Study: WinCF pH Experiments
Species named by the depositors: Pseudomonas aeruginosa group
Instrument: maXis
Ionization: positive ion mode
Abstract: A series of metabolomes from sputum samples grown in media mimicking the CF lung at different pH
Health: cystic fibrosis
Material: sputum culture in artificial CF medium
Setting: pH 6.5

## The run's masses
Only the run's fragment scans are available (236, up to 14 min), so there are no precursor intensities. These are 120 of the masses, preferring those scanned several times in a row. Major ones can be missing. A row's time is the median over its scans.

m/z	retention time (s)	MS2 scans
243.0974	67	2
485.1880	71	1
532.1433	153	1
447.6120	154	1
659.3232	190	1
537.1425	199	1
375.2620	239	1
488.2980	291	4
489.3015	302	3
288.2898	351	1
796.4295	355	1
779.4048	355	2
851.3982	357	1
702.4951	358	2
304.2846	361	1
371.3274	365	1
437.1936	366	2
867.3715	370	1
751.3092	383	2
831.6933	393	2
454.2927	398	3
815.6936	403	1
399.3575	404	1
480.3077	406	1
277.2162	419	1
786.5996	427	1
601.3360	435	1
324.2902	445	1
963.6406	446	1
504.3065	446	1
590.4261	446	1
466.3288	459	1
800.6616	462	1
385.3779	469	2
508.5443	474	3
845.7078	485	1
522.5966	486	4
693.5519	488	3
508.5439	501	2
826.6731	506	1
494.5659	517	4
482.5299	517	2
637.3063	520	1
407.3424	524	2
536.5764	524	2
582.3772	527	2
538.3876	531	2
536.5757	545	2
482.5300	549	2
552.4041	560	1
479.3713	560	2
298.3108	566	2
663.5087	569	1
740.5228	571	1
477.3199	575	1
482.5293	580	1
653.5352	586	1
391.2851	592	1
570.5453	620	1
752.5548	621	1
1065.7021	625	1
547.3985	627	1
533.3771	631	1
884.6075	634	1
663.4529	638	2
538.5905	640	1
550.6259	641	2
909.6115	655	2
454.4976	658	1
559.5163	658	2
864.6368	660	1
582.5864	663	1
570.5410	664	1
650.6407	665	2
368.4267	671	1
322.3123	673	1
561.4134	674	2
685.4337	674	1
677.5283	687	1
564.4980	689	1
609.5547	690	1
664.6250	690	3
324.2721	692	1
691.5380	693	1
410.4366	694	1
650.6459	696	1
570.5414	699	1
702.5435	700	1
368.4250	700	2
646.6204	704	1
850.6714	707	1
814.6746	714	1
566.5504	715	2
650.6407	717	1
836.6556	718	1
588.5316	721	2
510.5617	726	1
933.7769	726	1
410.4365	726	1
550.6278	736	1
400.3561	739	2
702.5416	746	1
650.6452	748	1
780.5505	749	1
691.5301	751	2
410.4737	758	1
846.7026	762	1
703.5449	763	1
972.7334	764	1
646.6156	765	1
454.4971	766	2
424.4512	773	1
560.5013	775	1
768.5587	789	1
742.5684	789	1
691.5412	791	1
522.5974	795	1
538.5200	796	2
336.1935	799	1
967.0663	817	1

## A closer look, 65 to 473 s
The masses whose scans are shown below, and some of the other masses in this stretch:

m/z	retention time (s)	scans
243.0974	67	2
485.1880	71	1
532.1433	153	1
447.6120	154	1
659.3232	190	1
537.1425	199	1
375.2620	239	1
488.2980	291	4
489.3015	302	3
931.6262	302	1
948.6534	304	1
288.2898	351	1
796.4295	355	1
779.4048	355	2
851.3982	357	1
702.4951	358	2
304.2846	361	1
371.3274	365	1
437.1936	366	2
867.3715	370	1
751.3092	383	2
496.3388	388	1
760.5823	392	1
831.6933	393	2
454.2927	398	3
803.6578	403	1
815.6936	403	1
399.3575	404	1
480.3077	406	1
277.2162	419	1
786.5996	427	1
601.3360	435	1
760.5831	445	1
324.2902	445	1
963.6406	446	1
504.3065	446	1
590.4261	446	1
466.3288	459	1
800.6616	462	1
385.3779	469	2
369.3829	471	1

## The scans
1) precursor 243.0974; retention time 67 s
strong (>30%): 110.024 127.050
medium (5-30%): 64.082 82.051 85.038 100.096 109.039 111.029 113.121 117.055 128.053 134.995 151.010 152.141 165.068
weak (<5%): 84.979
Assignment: Fragments with one fitting formula: 127.050 C5H7N2O2+, 117.055 C5H9O3+, 110.024 C5H4NO2+. Formula candidates: C10H15N2O5+, score 0.35. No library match.

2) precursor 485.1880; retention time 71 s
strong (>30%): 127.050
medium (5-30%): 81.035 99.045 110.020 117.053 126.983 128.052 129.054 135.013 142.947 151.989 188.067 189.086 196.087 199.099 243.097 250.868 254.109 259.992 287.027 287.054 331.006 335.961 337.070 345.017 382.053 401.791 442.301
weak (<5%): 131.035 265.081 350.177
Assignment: Composition C20H29N4O10+; not identified further. (p = 0.91). Class: Pyrimidine nucleosides.
Peak formulas, by exact mass:
- 99.045: C5H7O2+
- 127.050: C5H7N2O2+
- 189.086: C7H13N2O4+
- 196.087: C12H10N3+
- 243.097: C10H15N2O5+
- 265.081: C12H13N2O5+
- 287.027: C8H7N4O8+ (loss of C12H22O2)

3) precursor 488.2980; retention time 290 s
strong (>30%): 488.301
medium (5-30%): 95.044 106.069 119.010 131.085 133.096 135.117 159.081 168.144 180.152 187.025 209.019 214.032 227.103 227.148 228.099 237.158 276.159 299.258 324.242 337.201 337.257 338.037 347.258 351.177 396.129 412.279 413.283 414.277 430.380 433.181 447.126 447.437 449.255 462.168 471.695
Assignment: Ion formula probably C26H43NNaO6+. (p = 0.63).
Peak formulas, by exact mass:
- 119.010: C5H4NaO2+
- 131.085: C10H11+
- 135.117: C10H15+
- 159.081: C11H11O+
- 187.025: C7H7O6+
- 214.032: C6H9NNaO6+
- 227.103: C13H16NaO2+
- 228.099: C12H15NNaO2+
- 276.159: C16H22NO3+
- 299.258: C18H35O3+ (loss of C8H8NNaO3)
- 324.242: C21H33NaO+•
- 337.201: C19H29O5+ (loss of C7H14NNaO)
- 337.257: C17H37O6+ (loss of C9H6NNa)
- 347.258: C22H35O3+ (loss of C4H8NNaO3)
- 351.177: C17H28NaO6+ (loss of C9H15N)
- 414.277: C26H38O4+•
- 488.301: C26H43NNaO6+ precursor

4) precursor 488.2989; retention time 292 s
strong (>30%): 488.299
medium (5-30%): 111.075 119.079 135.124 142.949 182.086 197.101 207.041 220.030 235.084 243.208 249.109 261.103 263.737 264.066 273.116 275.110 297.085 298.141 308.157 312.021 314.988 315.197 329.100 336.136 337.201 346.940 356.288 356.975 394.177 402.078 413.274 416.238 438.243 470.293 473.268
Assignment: Ion formula probably C26H43NNaO6+. A better scan would help confirm this.

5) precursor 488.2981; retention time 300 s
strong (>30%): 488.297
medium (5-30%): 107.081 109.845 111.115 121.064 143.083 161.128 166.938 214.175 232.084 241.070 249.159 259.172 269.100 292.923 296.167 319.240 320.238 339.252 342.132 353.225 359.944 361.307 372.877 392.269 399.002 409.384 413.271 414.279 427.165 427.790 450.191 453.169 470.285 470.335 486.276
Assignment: Ion formula probably C26H43NNaO6+.

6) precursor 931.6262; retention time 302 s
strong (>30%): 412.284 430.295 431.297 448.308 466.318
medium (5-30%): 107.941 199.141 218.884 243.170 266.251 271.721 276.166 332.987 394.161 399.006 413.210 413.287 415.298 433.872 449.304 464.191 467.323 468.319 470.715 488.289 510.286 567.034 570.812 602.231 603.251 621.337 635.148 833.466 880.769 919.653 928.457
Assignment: Composition C52H87N2O12+; not identified further. (p = 1.00). Class: Steroids and steroid derivatives.
Peak formulas, by exact mass:
- 243.170: C12H23N2O3+
- 394.161: C30H20N+
- 412.284: C26H38NO3+
- 430.295: C26H40NO4+
- 448.308: C29H40N2O2+•
- 449.304: C30H41O3+
- 464.191: C23H30NO9+
- 466.318: C26H44NO6+
- 510.286: C30H40NO6+
- 621.337: C32H49N2O10+

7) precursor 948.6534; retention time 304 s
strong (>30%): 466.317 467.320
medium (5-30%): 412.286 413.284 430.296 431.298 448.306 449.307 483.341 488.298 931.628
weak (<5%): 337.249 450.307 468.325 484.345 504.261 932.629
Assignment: Composition C52H90N3O12+; not identified further. This ion alone may not settle the call. (p = 0.97).
Peak formulas, by exact mass:
- 412.286: C26H38NO3+
- 430.296: C26H40NO4+
- 431.298: C23H43O7+
- 448.306: C26H42NO5+
- 466.317: C26H44NO6+
- 483.341: C26H47N2O6+
- 931.628: C52H87N2O12+ (loss of NH3)

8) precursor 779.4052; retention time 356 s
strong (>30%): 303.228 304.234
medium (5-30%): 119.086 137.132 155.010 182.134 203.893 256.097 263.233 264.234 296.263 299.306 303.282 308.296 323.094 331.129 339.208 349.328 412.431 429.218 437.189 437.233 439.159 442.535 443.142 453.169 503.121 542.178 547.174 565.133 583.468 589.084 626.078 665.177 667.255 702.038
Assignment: Fragments with one fitting formula: 137.132 C10H17+, 119.086 C9H11+. No confident formula. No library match.

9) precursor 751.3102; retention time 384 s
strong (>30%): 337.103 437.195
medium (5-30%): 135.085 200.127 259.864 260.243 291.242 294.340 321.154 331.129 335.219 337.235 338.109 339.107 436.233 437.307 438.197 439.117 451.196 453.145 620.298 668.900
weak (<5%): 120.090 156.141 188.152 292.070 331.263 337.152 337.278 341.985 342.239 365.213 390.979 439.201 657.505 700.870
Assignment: No confident formula. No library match.

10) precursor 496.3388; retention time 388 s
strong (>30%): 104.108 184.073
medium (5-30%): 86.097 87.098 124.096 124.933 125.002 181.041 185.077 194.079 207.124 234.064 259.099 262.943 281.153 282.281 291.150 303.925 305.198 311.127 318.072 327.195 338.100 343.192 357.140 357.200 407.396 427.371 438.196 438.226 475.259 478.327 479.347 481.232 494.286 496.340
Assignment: LPC 16:0, C24H50NO7P, [M+H]+; lysophosphatidylcholine by its class-specific fragments.
Peak formulas, by exact mass:
- 86.097: C5H12N+
- 184.073: C5H15NO4P+
- 311.127: C12H24O7P+ (loss of C12H27N)
- 327.195: C14H32O6P+ (loss of C10H19NO)
- 478.327: C24H49NO6P+ (loss of H2O)
- 496.340: C24H51NO7P+ precursor

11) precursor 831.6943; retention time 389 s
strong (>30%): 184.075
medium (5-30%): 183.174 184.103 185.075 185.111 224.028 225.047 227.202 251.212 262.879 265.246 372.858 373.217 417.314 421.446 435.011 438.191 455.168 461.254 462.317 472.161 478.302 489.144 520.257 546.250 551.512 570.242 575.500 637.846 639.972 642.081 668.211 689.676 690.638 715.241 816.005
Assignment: Ion formula probably C47H96N2O7P+.
Peak formulas, by exact mass:
- 183.174: C12H23O+
- 227.202: C14H27O2+
- 551.512: C34H67N2O3+
- 690.638: C44H84NO4+

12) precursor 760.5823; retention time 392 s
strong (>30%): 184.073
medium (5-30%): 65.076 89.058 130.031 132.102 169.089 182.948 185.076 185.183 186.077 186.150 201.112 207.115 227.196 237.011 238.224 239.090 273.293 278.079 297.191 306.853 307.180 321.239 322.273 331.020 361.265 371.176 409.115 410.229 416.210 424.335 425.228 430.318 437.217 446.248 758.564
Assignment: Fragments are those of a phosphatidylcholine. Mass fits PC 34:1, C42H82NO8P, as [M+H]+.
Peak formulas, by exact mass:
- 132.102: C6H14NO2+
- 184.073: C5H15NO4P+
- 201.112: C10H17O4+
- 239.090: C12H15O5+
- 278.079: C10H17NO6P+
- 322.273: C20H36NO2+
- 371.176: C22H28O3P+
- 425.228: C19H38O8P+

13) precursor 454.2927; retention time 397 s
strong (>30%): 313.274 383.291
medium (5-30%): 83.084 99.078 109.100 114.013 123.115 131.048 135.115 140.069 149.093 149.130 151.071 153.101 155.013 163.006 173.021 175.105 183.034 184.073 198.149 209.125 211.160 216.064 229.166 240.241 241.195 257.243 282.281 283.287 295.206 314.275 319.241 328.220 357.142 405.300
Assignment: Ion formula probably C21H45NO7P+.

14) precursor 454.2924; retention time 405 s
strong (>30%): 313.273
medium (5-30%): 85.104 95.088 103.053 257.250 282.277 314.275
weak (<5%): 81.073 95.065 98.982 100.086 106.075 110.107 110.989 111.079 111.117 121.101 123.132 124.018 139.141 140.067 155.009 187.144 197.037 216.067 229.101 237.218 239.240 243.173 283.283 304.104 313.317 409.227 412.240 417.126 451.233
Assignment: LPE 16:0, C21H44NO7P, [M+H]+; lysophosphatidylethanolamine by its class-specific fragments.
Peak formulas, by exact mass:
- 282.277: C18H36NO+ (loss of C3H9O6P)
- 313.273: C19H37O3+ (loss of C2H8NO4P)

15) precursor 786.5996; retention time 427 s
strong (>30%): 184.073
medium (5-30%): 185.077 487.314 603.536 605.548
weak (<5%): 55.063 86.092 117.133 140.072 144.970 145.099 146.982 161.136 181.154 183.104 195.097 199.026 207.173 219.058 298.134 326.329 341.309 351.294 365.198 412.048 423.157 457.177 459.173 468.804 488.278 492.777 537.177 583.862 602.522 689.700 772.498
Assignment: Composition C44H85NO8P+; not identified further. (p = 1.00). Class: Glycerophospholipids.
Peak formulas, by exact mass:
- 184.073: C5H15NO4P+
- 488.278: C24H43NO7P+
- 603.536: C39H71O4+ (loss of C5H14NO4P)
- 605.548: C39H73O4+ (loss of C5H12NO4P)

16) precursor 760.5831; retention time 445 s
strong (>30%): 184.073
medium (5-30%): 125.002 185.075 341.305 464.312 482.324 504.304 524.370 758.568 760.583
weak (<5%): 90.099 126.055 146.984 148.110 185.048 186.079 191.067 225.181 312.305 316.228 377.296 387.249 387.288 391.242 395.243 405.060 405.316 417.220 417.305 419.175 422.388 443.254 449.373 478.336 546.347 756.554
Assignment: C42H83NO8P+; most likely C42H82NO8P as [M+H]+. No structure assigned. (p = 1.00). Class: Glycerophospholipids.
Peak formulas, by exact mass:
- 126.055: C6H8NO2+
- 184.073: C5H15NO4P+
- 341.305: C21H41O3+
- 449.373: C25H54O4P+
- 464.312: C23H47NO6P+
- 482.324: C23H49NO7P+
- 524.370: C26H55NO7P+
- 760.583: C42H83NO8P+ precursor

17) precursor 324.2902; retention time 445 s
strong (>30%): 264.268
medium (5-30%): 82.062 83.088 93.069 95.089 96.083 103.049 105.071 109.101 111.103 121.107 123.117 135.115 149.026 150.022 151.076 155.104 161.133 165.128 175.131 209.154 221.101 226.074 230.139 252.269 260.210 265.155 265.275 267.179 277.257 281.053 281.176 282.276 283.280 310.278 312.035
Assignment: Composition C20H38NO2+; not identified further. (p = 0.95).
Peak formulas, by exact mass:
- 105.071: C8H9+
- 109.101: C8H13+
- 123.117: C9H15+
- 151.076: C9H11O2+
- 161.133: C12H17+
- 165.128: C11H17O+ (loss of C9H21NO)
- 209.154: C13H21O2+ (loss of C7H17N)
- 252.269: C17H34N+ (loss of C3H4O2)
- 264.268: C18H34N+ (loss of C2H4O2)

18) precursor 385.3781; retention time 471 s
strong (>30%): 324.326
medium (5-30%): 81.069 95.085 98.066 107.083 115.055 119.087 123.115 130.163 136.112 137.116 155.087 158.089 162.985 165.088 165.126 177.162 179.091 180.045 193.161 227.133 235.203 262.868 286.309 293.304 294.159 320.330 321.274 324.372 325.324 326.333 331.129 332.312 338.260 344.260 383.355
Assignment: Fragments with one fitting formula: 136.112 C9H14N+, 115.055 C9H7+, 95.085 C7H11+. Formula candidates: C23H49N2O2+, score 0.20. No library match.

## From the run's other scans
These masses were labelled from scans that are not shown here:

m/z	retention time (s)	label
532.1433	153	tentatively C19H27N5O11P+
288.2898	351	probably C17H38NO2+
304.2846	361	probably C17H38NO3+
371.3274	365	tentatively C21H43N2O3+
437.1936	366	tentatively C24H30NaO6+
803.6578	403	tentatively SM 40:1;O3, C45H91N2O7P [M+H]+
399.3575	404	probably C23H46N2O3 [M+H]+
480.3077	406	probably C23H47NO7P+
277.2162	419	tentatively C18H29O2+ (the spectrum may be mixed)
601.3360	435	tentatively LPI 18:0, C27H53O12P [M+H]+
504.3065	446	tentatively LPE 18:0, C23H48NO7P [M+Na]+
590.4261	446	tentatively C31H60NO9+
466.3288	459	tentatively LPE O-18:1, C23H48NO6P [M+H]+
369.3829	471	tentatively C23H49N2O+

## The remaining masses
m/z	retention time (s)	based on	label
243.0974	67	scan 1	no label
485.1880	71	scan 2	C20H29N4O10+
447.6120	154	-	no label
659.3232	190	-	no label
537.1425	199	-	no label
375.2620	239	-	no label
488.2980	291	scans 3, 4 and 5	tentatively C26H43NNaO6+
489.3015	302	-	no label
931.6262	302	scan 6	C52H87N2O12+
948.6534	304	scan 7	probably C52H90N3O12+
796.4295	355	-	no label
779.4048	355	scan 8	no label
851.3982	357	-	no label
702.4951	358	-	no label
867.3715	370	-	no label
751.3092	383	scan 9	no label
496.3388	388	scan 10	LPC 16:0, C24H50NO7P [M+H]+
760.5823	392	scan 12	PC 34:1, C42H82NO8P [M+H]+
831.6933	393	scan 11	tentatively C47H96N2O7P+
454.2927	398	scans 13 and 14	LPE 16:0, C21H44NO7P [M+H]+
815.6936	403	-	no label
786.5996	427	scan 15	C44H85NO8P+
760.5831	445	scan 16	probably C42H82NO8P [M+H]+
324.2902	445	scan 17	C20H38NO2+
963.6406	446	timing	probably [2M+H]+ of the molecule that gives 504.3065 (tentatively LPE 18:0)
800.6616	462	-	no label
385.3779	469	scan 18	no label

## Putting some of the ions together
- At 446 s, 2 masses probably come from one molecule, tentatively LPE 18:0 (C23H48NO7P): 504.3065 [M+Na]+ and 963.6406 [2M+H]+.